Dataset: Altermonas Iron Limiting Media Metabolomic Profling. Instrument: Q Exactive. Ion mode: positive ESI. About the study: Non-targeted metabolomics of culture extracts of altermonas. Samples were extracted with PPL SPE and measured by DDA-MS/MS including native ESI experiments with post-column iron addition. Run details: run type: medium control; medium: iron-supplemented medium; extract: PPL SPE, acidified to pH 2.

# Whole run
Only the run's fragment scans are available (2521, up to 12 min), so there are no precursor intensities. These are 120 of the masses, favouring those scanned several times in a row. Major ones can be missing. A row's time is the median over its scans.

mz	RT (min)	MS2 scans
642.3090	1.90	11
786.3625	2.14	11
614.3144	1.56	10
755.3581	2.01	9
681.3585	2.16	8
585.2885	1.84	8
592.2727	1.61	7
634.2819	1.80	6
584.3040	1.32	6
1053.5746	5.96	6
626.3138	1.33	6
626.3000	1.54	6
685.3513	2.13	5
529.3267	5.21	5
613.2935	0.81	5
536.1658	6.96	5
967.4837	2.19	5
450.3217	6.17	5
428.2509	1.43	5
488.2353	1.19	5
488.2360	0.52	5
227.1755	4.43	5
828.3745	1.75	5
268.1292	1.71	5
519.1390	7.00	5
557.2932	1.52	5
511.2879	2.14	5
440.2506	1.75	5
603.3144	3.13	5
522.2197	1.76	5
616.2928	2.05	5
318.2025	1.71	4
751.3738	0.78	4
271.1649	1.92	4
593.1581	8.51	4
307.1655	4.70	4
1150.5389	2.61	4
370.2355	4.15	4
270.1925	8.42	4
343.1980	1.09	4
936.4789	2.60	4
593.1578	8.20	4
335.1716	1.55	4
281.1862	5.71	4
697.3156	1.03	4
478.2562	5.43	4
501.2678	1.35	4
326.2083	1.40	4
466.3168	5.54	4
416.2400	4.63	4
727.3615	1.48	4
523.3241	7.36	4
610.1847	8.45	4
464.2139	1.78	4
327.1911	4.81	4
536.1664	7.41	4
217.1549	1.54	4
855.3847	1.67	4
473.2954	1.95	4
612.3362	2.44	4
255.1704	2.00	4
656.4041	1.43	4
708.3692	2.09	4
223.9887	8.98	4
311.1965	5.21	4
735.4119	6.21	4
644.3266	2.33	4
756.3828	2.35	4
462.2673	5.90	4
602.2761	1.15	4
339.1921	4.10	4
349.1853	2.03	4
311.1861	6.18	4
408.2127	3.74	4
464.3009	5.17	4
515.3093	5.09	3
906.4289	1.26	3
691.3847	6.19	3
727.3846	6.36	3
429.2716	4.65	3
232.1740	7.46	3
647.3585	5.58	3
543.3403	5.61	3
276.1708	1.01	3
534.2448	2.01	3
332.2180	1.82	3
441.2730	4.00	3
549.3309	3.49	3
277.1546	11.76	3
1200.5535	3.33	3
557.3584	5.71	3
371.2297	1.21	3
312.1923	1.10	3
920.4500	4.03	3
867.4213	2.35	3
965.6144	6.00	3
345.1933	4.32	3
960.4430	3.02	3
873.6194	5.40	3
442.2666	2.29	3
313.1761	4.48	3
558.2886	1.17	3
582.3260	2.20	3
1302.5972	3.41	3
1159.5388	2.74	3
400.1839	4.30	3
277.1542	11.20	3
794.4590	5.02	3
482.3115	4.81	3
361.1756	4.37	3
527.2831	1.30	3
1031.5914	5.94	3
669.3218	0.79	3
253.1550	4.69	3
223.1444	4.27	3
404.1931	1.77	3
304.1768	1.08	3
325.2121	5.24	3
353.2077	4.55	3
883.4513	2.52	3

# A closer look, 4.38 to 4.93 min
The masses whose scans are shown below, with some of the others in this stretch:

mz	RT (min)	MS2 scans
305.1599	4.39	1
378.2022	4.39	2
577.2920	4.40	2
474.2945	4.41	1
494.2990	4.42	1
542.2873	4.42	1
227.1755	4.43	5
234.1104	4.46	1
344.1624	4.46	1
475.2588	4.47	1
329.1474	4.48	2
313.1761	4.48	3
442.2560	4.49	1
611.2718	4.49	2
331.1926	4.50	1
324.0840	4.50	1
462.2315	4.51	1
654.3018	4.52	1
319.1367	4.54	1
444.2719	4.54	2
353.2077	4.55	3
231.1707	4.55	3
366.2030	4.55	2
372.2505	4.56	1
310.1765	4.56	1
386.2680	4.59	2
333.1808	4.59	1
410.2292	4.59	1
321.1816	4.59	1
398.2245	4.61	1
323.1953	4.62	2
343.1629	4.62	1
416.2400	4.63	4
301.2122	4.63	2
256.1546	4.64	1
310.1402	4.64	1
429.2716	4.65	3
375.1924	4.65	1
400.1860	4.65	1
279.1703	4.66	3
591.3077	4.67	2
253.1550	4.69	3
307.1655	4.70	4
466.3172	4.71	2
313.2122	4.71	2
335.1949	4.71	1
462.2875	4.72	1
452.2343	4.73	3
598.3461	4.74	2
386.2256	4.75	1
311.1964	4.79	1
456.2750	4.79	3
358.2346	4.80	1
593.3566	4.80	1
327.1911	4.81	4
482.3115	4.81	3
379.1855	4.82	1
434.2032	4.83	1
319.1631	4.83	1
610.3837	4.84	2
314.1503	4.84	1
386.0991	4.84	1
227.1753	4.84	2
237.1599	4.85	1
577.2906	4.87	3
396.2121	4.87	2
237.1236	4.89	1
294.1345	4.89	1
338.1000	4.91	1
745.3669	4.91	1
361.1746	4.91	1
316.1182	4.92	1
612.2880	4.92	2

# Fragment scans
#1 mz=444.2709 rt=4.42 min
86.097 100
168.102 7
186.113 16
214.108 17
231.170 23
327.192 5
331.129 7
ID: Ranked ion formulas (unconfirmed): C21H38N3O7+, score 0.32. By mass alone: 86.097 C5H12N+. Often a marker: 86.097 (leucine or isoleucine immonium); isomers are possible.

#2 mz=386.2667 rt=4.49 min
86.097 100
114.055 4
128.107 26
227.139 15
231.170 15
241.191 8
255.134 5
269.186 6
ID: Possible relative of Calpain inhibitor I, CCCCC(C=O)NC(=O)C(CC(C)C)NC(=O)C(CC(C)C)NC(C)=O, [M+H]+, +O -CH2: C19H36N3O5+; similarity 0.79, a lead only. Ranked ion formulas (unconfirmed): C19H36N3O5+, score 0.12. By mass alone: 128.107 C7H14NO+, 86.097 C5H12N+. Often a marker: 86.097 (leucine or isoleucine immonium); isomers are possible.

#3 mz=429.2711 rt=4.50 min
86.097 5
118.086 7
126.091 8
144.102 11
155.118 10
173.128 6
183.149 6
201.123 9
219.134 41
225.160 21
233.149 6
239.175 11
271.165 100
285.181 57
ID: Tentative composition C20H37N4O6+. A better scan would help confirm this.
Peak formulas, by exact mass: m/z 285.181 C14H25N2O4+ loss of C6H12N2O2; m/z 271.165 C13H23N2O4+ loss of C7H14N2O2; m/z 239.175 C13H23N2O2+ loss of C7H14N2O4; m/z 233.149 C10H21N2O4+ loss of C10H16N2O2; m/z 225.160 C12H21N2O2+; m/z 219.134 C9H19N2O4+; m/z 201.123 C9H17N2O3+; m/z 183.149 C10H19N2O+; m/z 173.128 C8H17N2O2+; m/z 155.118 C8H15N2O+; m/z 144.102 C7H14NO2+; m/z 126.091 C7H12NO+; m/z 118.086 C5H12NO2+; m/z 86.097 C5H12N+

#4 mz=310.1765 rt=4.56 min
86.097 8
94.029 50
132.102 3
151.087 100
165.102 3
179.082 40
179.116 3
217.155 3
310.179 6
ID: C15H24N3O4+ fits the precursor's mass; [M+H]+ of C15H23N3O4. Structure not assigned.
Peak formulas, by exact mass: m/z 310.179 precursor; m/z 179.082 C9H11N2O2+ loss of C6H13NO2; m/z 151.087 C8H11N2O+ loss of C7H13NO3; m/z 94.029 C5H4NO+; m/z 86.097 C5H12N+

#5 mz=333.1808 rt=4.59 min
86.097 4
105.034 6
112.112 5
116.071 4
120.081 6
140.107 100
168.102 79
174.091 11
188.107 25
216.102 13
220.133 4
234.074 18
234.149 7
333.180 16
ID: Likely formula C18H24N2O4 ([M+H]+, ion C18H25N2O4+). Class: Carboxylic acids and derivatives.
Peak formulas, by exact mass: m/z 333.180 precursor; m/z 234.149 C14H20NO2+ loss of C4H5NO2; m/z 216.102 C13H14NO2+ loss of C5H11NO2; m/z 188.107 C12H14NO+ loss of C6H11NO3; m/z 174.091 C11H12NO+ loss of C7H13NO3; m/z 168.102 C9H14NO2+ loss of C9H11NO2; m/z 140.107 C8H14NO+ loss of C10H11NO3; m/z 120.081 C8H10N+; m/z 116.071 C5H10NO2+; m/z 112.112 C7H14N+; m/z 105.034 C7H5O+

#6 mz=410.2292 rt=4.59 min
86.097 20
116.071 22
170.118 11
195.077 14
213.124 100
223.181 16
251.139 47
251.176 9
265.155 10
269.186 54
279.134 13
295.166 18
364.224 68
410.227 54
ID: Likely formula C20H31N3O6 ([M+H]+, ion C20H32N3O6+).
Peak formulas, by exact mass: m/z 410.227 precursor; m/z 364.224 C19H30N3O4+ loss of CH2O2; m/z 295.166 C15H23N2O4+ loss of C5H9NO2; m/z 279.134 C14H19N2O4+ loss of C6H13NO2; m/z 269.186 C14H25N2O3+ loss of C6H7NO3; m/z 265.155 C14H21N2O3+ loss of C6H11NO3; m/z 251.176 C14H23N2O2+ loss of C6H9NO4; m/z 251.139 C13H19N2O3+ loss of C7H13NO3; m/z 223.181 C13H23N2O+ loss of C7H9NO5; m/z 213.124 C10H17N2O3+ loss of C10H15NO3; m/z 195.077 C9H11N2O3+; m/z 170.118 C9H16NO2+; m/z 116.071 C5H10NO2+; m/z 86.097 C5H12N+

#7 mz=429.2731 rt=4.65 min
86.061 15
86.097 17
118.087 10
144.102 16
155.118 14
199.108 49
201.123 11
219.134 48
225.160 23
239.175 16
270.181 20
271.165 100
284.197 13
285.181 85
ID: Tentative composition C20H37N4O6+. A better scan would help confirm this.
Peak formulas, by exact mass: m/z 285.181 C14H25N2O4+ loss of C6H12N2O2; m/z 284.197 C14H26N3O3+ loss of C6H11NO3; m/z 271.165 C13H23N2O4+ loss of C7H14N2O2; m/z 270.181 C13H24N3O3+ loss of C7H13NO3; m/z 239.175 C13H23N2O2+ loss of C7H14N2O4; m/z 225.160 C12H21N2O2+; m/z 219.134 C9H19N2O4+; m/z 201.123 C9H17N2O3+; m/z 199.108 C9H15N2O3+; m/z 155.118 C8H15N2O+; m/z 144.102 C7H14NO2+; m/z 118.087 C5H12NO2+; m/z 86.097 C5H12N+; m/z 86.061 C4H8NO+

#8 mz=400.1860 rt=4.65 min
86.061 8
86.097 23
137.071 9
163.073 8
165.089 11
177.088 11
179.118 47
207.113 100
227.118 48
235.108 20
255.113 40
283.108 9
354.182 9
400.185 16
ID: Tentative composition C21H26N3O5+.
Peak formulas, by exact mass: m/z 400.185 precursor; m/z 354.182 C20H24N3O3+ loss of CH2O2; m/z 283.108 C16H15N2O3+ loss of C5H11NO2; m/z 255.113 C15H15N2O2+ loss of C6H11NO3; m/z 235.108 C12H15N2O3+ loss of C9H11NO2; m/z 227.118 C14H15N2O+ loss of C7H11NO4; m/z 207.113 C11H15N2O2+ loss of C10H11NO3; m/z 179.118 C10H15N2O+; m/z 137.071 C7H9N2O+; m/z 86.097 C5H12N+; m/z 86.061 C4H8NO+

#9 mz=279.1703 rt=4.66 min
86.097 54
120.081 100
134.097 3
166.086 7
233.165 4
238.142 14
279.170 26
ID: [M+H]+ of C15H22N2O3; a weak lead is H-Phe-Leu-OH, CC(C)CC(NC(=O)C(N)Cc1ccccc1)C(=O)O or something close to it.
Peak formulas, by exact mass: m/z 279.170 precursor; m/z 233.165 C14H21N2O+ loss of CH2O2; m/z 166.086 C9H12NO2+ loss of C6H11NO; m/z 120.081 C8H10N+ loss of C7H13NO3; m/z 86.097 C5H12N+ loss of C10H11NO3

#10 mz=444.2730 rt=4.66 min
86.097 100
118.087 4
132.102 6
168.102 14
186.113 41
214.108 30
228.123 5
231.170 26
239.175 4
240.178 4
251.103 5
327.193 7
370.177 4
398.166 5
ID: Tentative composition C26H38NO5+. This ion alone may not settle the call.
Peak formulas, by exact mass: m/z 228.123 C11H18NO4+; m/z 214.108 C10H16NO4+; m/z 186.113 C9H16NO3+; m/z 168.102 C9H14NO2+; m/z 132.102 C6H14NO2+; m/z 118.087 C5H12NO2+; m/z 86.097 C5H12N+

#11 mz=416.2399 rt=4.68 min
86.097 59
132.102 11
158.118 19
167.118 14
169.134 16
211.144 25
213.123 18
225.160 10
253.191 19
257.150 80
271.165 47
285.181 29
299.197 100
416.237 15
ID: Tentative composition C19H34N3O7+. A better scan would help confirm this.
Peak formulas, by exact mass: m/z 416.237 precursor; m/z 299.197 C15H27N2O4+ loss of C4H7NO3; m/z 285.181 C14H25N2O4+ loss of C5H9NO3; m/z 271.165 C13H23N2O4+ loss of C6H11NO3; m/z 257.150 C12H21N2O4+ loss of C7H13NO3; m/z 253.191 C14H25N2O2+ loss of C5H9NO5; m/z 225.160 C12H21N2O2+ loss of C7H13NO5; m/z 213.123 C10H17N2O3+; m/z 211.144 C11H19N2O2+; m/z 169.134 C9H17N2O+; m/z 167.118 C9H15N2O+; m/z 158.118 C8H16NO2+; m/z 132.102 C6H14NO2+; m/z 86.097 C5H12N+

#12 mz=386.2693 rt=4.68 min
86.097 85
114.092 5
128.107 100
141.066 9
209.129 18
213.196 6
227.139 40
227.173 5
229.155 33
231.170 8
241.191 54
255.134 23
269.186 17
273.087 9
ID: By mass alone: 141.066 C6H9N2O2+, 128.107 C7H14NO+, 86.097 C5H12N+. Often a marker: 86.097 (leucine or isoleucine immonium); isomers are possible.

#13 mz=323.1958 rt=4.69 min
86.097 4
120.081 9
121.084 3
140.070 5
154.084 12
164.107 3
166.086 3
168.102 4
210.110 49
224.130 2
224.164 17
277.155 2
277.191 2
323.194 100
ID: Likely formula C15H28N2O4 ([M+Na]+, ion C15H28N2NaO4+).
Peak formulas, by exact mass: m/z 323.194 precursor; m/z 224.164 C13H22NO2+ loss of C2H6NNaO2; m/z 210.110 C9H17NNaO3+ loss of C6H11NO; m/z 168.102 C9H14NO2+ loss of C6H14NNaO2; m/z 166.086 C9H12NO2+; m/z 164.107 C10H14NO+; m/z 154.084 C6H13NNaO2+ loss of C9H15NO2; m/z 140.070 C7H10NO2+ loss of C8H18NNaO2; m/z 120.081 C8H10N+; m/z 86.097 C5H12N+

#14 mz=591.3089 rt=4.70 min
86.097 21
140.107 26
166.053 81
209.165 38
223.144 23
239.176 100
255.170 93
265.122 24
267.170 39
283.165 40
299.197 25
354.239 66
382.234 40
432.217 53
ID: By mass alone: 140.107 C8H14NO+, 86.097 C5H12N+. Often a marker: 86.097 (leucine or isoleucine immonium); isomers are possible.

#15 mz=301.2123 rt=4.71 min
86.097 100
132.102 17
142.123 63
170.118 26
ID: [M+H]+ of C15H28N2O4; a weak lead is CCCC(=O)NC(C(=O)NC(C(=O)O)C(C)C)C(C)CC or something close to it.
Structure candidates for C15H28N2O4 [M+H]+, most likely first: CCCC(=O)NC(C(=O)NC(C(=O)O)C(C)C)C(C)CC (19%); CCCC(=O)NC(C(=O)NC(C(=O)O)C(C)CC)C(C)C (4%); none of these (77%)
Peak formulas, by exact mass: m/z 170.118 C9H16NO2+ loss of C6H13NO2; m/z 142.123 C8H16NO+ loss of C7H13NO3; m/z 132.102 C6H14NO2+ loss of C9H15NO2; m/z 86.097 C5H12N+

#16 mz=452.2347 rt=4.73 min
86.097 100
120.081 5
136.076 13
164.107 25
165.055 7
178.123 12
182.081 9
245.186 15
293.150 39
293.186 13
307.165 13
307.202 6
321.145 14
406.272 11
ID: By mass alone: 164.107 C10H14NO+, 136.076 C8H10NO+, 120.081 C8H10N+, 86.097 C5H12N+. Often a marker: 86.097 (leucine or isoleucine immonium); isomers are possible.

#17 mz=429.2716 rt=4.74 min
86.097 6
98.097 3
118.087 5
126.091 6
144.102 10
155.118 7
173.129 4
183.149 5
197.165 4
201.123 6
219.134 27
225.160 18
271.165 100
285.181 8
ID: Likely formula C20H36N4O6 ([M+H]+, ion C20H37N4O6+). A better scan would help confirm this.
Peak formulas, by exact mass: m/z 285.181 C14H25N2O4+ loss of C6H12N2O2; m/z 271.165 C13H23N2O4+ loss of C7H14N2O2; m/z 225.160 C12H21N2O2+; m/z 219.134 C9H19N2O4+; m/z 201.123 C9H17N2O3+; m/z 183.149 C10H19N2O+; m/z 173.129 C8H17N2O2+; m/z 155.118 C8H15N2O+; m/z 144.102 C7H14NO2+; m/z 126.091 C7H12NO+; m/z 118.087 C5H12NO2+; m/z 86.097 C5H12N+

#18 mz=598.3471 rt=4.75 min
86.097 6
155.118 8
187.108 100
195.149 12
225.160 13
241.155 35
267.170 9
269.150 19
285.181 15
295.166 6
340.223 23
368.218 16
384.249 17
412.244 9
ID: By mass alone: 155.118 C8H15N2O+, 86.097 C5H12N+.

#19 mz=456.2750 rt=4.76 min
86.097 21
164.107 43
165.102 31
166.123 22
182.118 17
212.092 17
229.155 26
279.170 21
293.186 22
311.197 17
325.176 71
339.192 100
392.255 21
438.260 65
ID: By mass alone: 166.123 C10H16NO+, 165.102 C9H13N2O+, 164.107 C10H14NO+, 86.097 C5H12N+. Often a marker: 86.097 (leucine or isoleucine immonium); isomers are possible.

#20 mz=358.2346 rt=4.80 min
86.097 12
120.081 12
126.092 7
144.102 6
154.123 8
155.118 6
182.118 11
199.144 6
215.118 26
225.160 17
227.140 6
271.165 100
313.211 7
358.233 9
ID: Tentative composition C17H32N3O5+.
Peak formulas, by exact mass: m/z 358.233 precursor; m/z 313.211 C16H29N2O4+ loss of CH3NO; m/z 271.165 C13H23N2O4+ loss of C4H9NO; m/z 227.140 C11H19N2O3+ loss of C6H13NO2; m/z 225.160 C12H21N2O2+ loss of C5H11NO3; m/z 199.144 C10H19N2O2+ loss of C7H13NO3; m/z 182.118 C10H16NO2+ loss of C7H16N2O3; m/z 155.118 C8H15N2O+; m/z 154.123 C9H16NO+; m/z 144.102 C7H14NO2+; m/z 126.092 C7H12NO+; m/z 120.081 C8H10N+; m/z 86.097 C5H12N+

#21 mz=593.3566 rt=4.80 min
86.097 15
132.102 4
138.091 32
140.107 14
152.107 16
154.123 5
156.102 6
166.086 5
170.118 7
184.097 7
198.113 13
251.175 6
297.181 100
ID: Possibly a dimer of the ion at 297.181. By mass alone: 170.118 C9H16NO2+, 156.102 C8H14NO2+, 154.123 C9H16NO+, 152.107 C9H14NO+, 140.107 C8H14NO+, 138.091 C8H12NO+, 86.097 C5H12N+. Often a marker: 86.097 (leucine or isoleucine immonium); isomers are possible.

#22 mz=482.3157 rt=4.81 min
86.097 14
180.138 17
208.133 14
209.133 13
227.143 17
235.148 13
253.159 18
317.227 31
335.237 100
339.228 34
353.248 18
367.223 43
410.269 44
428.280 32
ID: By mass alone: 86.097 C5H12N+.

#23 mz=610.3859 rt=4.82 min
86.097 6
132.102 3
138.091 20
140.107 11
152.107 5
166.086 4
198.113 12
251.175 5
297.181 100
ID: Ranked ion formulas (unconfirmed): C35H52N3O6+, score 0.39. By mass alone: 140.107 C8H14NO+, 138.091 C8H12NO+, 86.097 C5H12N+.

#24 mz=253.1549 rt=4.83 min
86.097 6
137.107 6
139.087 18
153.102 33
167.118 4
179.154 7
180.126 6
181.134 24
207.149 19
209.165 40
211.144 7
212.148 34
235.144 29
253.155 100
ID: Tentative composition C13H21N2O3+. This ion alone may not settle the call.
Peak formulas, by exact mass: m/z 253.155 precursor; m/z 235.144 C13H19N2O2+ loss of H2O; m/z 211.144 C11H19N2O2+ loss of C2H2O; m/z 209.165 C12H21N2O+ loss of CO2; m/z 207.149 C12H19N2O+ loss of CH2O2; m/z 181.134 C10H17N2O+ loss of C3H4O2; m/z 180.126 C10H16N2O+•; m/z 179.154 C11H19N2+ loss of C2H2O3; m/z 167.118 C9H15N2O+ loss of C4H6O2; m/z 153.102 C8H13N2O+ loss of C5H8O2; m/z 139.087 C7H11N2O+ loss of C6H10O2; m/z 137.107 C8H13N2+ loss of C5H8O3; m/z 86.097 C5H12N+ loss of C8H9NO3

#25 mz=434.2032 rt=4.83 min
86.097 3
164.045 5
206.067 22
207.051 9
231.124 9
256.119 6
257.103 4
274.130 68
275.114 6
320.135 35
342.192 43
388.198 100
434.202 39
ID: Mass differences fit CH2O2 to 388.198.

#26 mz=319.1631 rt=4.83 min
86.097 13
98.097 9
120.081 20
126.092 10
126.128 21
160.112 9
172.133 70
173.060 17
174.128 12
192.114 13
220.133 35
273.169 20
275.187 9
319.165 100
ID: Ion formula C15H24N2NaO4+; adduct and structure open. This ion alone may not settle the call.
Peak formulas, by exact mass: m/z 319.165 precursor; m/z 220.133 C13H18NO2+ loss of C2H6NNaO2; m/z 192.114 C12H16O2+•; m/z 174.128 C12H16N+ loss of C3H8NNaO4; m/z 173.060 C11H9O2+; m/z 172.133 C9H18NO2+ loss of C6H6NNaO2; m/z 160.112 C11H14N+ loss of C4H10NNaO4; m/z 126.128 C8H16N+ loss of C7H8NNaO4; m/z 126.092 C7H12NO+ loss of C8H12NNaO3; m/z 120.081 C8H10N+ loss of C7H14NNaO4; m/z 98.097 C6H12N+; m/z 86.097 C5H12N+

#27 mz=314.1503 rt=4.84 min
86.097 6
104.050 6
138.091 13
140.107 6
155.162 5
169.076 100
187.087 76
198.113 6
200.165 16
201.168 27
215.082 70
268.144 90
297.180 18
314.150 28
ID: Likely formula C17H19N3O3 ([M+H]+, ion C17H20N3O3+).
Peak formulas, by exact mass: m/z 314.150 precursor; m/z 268.144 C16H18N3O+ loss of CH2O2; m/z 215.082 C12H11N2O2+ loss of C5H9NO; m/z 198.113 C10H16NO3+ loss of C7H4N2; m/z 187.087 C11H11N2O+ loss of C6H9NO2; m/z 169.076 C11H9N2+ loss of C6H11NO3; m/z 140.107 C8H14NO+ loss of C9H6N2O2; m/z 138.091 C8H12NO+ loss of C9H8N2O2; m/z 104.050 C7H6N+; m/z 86.097 C5H12N+

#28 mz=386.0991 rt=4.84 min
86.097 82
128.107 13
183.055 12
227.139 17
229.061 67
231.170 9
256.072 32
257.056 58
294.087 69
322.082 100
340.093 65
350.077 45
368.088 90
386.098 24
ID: Likely formula C18H15N3O7 ([M+H]+, ion C18H16N3O7+). Class: Carboxylic acids and derivatives.
Structure candidates for C18H15N3O7 [M+H]+, most likely first: O=C(O)CCC(NC(=O)c1nc(C(=O)O)cc2c1[nH]c1ccccc12)C(=O)O (in silico) (18%); none of these (82%)
Peak formulas, by exact mass: m/z 386.098 precursor; m/z 368.088 C18H14N3O6+ loss of H2O; m/z 350.077 C18H12N3O5+ loss of 2 H2O; m/z 340.093 C17H14N3O5+ loss of CH2O2; m/z 322.082 C17H12N3O4+ loss of CH2O2 + H2O; m/z 294.087 C16H12N3O3+ loss of C2H4O4; m/z 257.056 C13H9N2O4+ loss of C5H7NO3; m/z 256.072 C13H10N3O3+ loss of C5H6O4; m/z 229.061 C12H9N2O3+ loss of C6H7NO4; m/z 183.055 C11H7N2O+

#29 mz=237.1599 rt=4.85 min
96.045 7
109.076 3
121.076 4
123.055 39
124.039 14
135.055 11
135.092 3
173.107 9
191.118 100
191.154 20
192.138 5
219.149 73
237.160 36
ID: Ion formula C13H21N2O2+; adduct and structure open.
Peak formulas, by exact mass: m/z 237.160 precursor; m/z 219.149 C13H19N2O+ loss of H2O; m/z 192.138 C12H18NO+ loss of CH3NO; m/z 191.154 C12H19N2+ loss of CH2O2; m/z 191.118 C11H15N2O+ loss of C2H6O; m/z 173.107 C11H13N2+; m/z 135.055 C7H7N2O+ loss of C6H14O; m/z 124.039 C6H6NO2+ loss of C7H15N; m/z 123.055 C6H7N2O+ loss of C7H14O; m/z 96.045 C5H6NO+ loss of C8H15NO

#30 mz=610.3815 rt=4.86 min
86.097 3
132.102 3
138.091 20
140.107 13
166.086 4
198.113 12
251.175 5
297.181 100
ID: By mass alone: 140.107 C8H14NO+, 138.091 C8H12NO+.

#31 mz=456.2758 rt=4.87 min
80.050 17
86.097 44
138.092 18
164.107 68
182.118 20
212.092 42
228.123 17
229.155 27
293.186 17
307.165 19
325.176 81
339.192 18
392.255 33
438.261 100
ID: By mass alone: 164.107 C10H14NO+, 138.092 C8H12NO+, 86.097 C5H12N+, 80.050 C5H6N+. Often a marker: 86.097 (leucine or isoleucine immonium); isomers are possible.

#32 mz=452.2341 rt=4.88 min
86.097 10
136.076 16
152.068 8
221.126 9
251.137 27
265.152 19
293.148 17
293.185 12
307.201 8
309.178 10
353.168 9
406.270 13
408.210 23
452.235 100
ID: By mass alone: 136.076 C8H10NO+, 86.097 C5H12N+. Often a marker: 136.076 (tyrosine immonium), 86.097 (leucine or isoleucine immonium); isomers are possible.

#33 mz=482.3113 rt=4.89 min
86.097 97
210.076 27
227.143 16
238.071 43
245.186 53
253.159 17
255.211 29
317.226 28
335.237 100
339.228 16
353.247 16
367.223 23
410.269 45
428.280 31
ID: Likely formula C26H43NO7 ([M+H]+, ion C26H44NO7+). Class: Steroids and steroid derivatives.
Peak formulas, by exact mass: m/z 428.280 C26H38NO4+ loss of 3 H2O; m/z 410.269 C26H36NO3+; m/z 353.247 C24H33O2+; m/z 335.237 C24H31O+; m/z 317.226 C24H29+; m/z 255.211 C19H27+; m/z 253.159 C18H21O+; m/z 238.071 C11H12NO5+; m/z 227.143 C16H19O+; m/z 210.076 C10H12NO4+; m/z 86.097 C5H12N+

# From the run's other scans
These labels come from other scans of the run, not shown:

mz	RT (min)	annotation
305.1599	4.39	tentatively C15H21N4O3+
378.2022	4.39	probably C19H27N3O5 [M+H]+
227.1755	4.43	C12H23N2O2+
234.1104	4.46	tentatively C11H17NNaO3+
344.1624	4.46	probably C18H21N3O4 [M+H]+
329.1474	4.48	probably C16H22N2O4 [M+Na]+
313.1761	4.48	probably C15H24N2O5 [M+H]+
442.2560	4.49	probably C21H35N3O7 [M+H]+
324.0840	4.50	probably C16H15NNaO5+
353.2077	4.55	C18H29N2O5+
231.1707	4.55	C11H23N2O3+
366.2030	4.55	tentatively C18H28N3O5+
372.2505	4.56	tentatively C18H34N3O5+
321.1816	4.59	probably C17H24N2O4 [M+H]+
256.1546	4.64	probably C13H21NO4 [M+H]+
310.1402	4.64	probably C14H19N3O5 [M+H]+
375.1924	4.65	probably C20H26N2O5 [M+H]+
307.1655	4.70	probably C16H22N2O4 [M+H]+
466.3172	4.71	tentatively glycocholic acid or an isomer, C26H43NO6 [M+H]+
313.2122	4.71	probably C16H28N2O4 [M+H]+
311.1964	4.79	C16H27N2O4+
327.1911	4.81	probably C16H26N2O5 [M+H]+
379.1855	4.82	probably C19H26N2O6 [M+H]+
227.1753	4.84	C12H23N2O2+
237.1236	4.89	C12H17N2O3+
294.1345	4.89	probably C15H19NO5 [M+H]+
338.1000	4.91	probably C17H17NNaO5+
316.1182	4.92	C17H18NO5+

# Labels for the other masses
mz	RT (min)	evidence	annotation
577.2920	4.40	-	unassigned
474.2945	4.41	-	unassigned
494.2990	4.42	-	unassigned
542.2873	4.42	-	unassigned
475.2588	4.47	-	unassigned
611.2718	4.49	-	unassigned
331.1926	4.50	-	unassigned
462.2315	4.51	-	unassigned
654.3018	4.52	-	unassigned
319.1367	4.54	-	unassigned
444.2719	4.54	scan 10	tentatively C26H38NO5+
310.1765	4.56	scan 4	probably C15H23N3O4 [M+H]+
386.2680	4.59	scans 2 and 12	unassigned
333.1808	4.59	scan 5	probably C18H24N2O4 [M+H]+
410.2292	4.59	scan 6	probably C20H31N3O6 [M+H]+
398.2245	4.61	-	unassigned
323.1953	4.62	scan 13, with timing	probably [M+Na]+ of the molecule that gives 301.2122 (tentatively CCCC(=O)NC(C(=O)NC(C(=O)O)C(C)C)C(C)CC or an isomer)
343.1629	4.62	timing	probably [M+Na]+ of the molecule that gives 321.1816 (C17H24N2O4)
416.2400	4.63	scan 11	tentatively C19H34N3O7+
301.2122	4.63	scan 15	tentatively CCCC(=O)NC(C(=O)NC(C(=O)O)C(C)C)C(C)CC or an isomer, C15H28N2O4 [M+H]+
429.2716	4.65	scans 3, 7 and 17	probably C20H36N4O6 [M+H]+
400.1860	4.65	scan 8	tentatively C21H26N3O5+
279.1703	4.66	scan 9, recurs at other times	tentatively H-Phe-Leu-OH or an isomer, C15H22N2O3 [M+H]+ (perhaps background, or a peak's tail)
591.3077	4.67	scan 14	unassigned
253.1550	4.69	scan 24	tentatively C13H21N2O3+
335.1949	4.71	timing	probably [M+Na]+ of the molecule that gives 313.2122 (C16H28N2O4)
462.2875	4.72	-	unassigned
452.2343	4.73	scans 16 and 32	unassigned
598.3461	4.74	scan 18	unassigned
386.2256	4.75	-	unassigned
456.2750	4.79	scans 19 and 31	unassigned
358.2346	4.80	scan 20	tentatively C17H32N3O5+
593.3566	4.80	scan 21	unassigned
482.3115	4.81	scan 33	probably C26H43NO7 [M+H]+
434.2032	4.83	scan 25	unassigned
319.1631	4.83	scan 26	probably C15H24N2NaO4+
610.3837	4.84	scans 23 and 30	unassigned
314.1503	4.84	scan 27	probably C17H19N3O3 [M+H]+
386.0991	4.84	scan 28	probably C18H15N3O7 [M+H]+
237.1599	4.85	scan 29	C13H21N2O2+
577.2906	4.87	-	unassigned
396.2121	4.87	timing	probably [M+NH4]+ of the molecule that gives 379.1855 (C19H26N2O6)
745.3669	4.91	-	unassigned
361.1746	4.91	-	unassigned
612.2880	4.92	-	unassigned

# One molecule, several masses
- At 4.59 min, 2 masses probably come from one molecule, C17H24N2O4: 321.1816 [M+H]+ and 343.1629 [M+Na]+.
- At 4.63 min, 2 masses probably come from one molecule, tentatively CCCC(=O)NC(C(=O)NC(C(=O)O)C(C)C)C(C)CC or an isomer (C15H28N2O4): 301.2122 [M+H]+ and 323.1953 [M+Na]+.
- At 4.71 min, 2 masses probably come from one molecule, C16H28N2O4: 313.2122 [M+H]+ and 335.1949 [M+Na]+.
- At 4.82 min, 2 masses probably come from one molecule, C19H26N2O6: 379.1855 [M+H]+ and 396.2121 [M+NH4]+.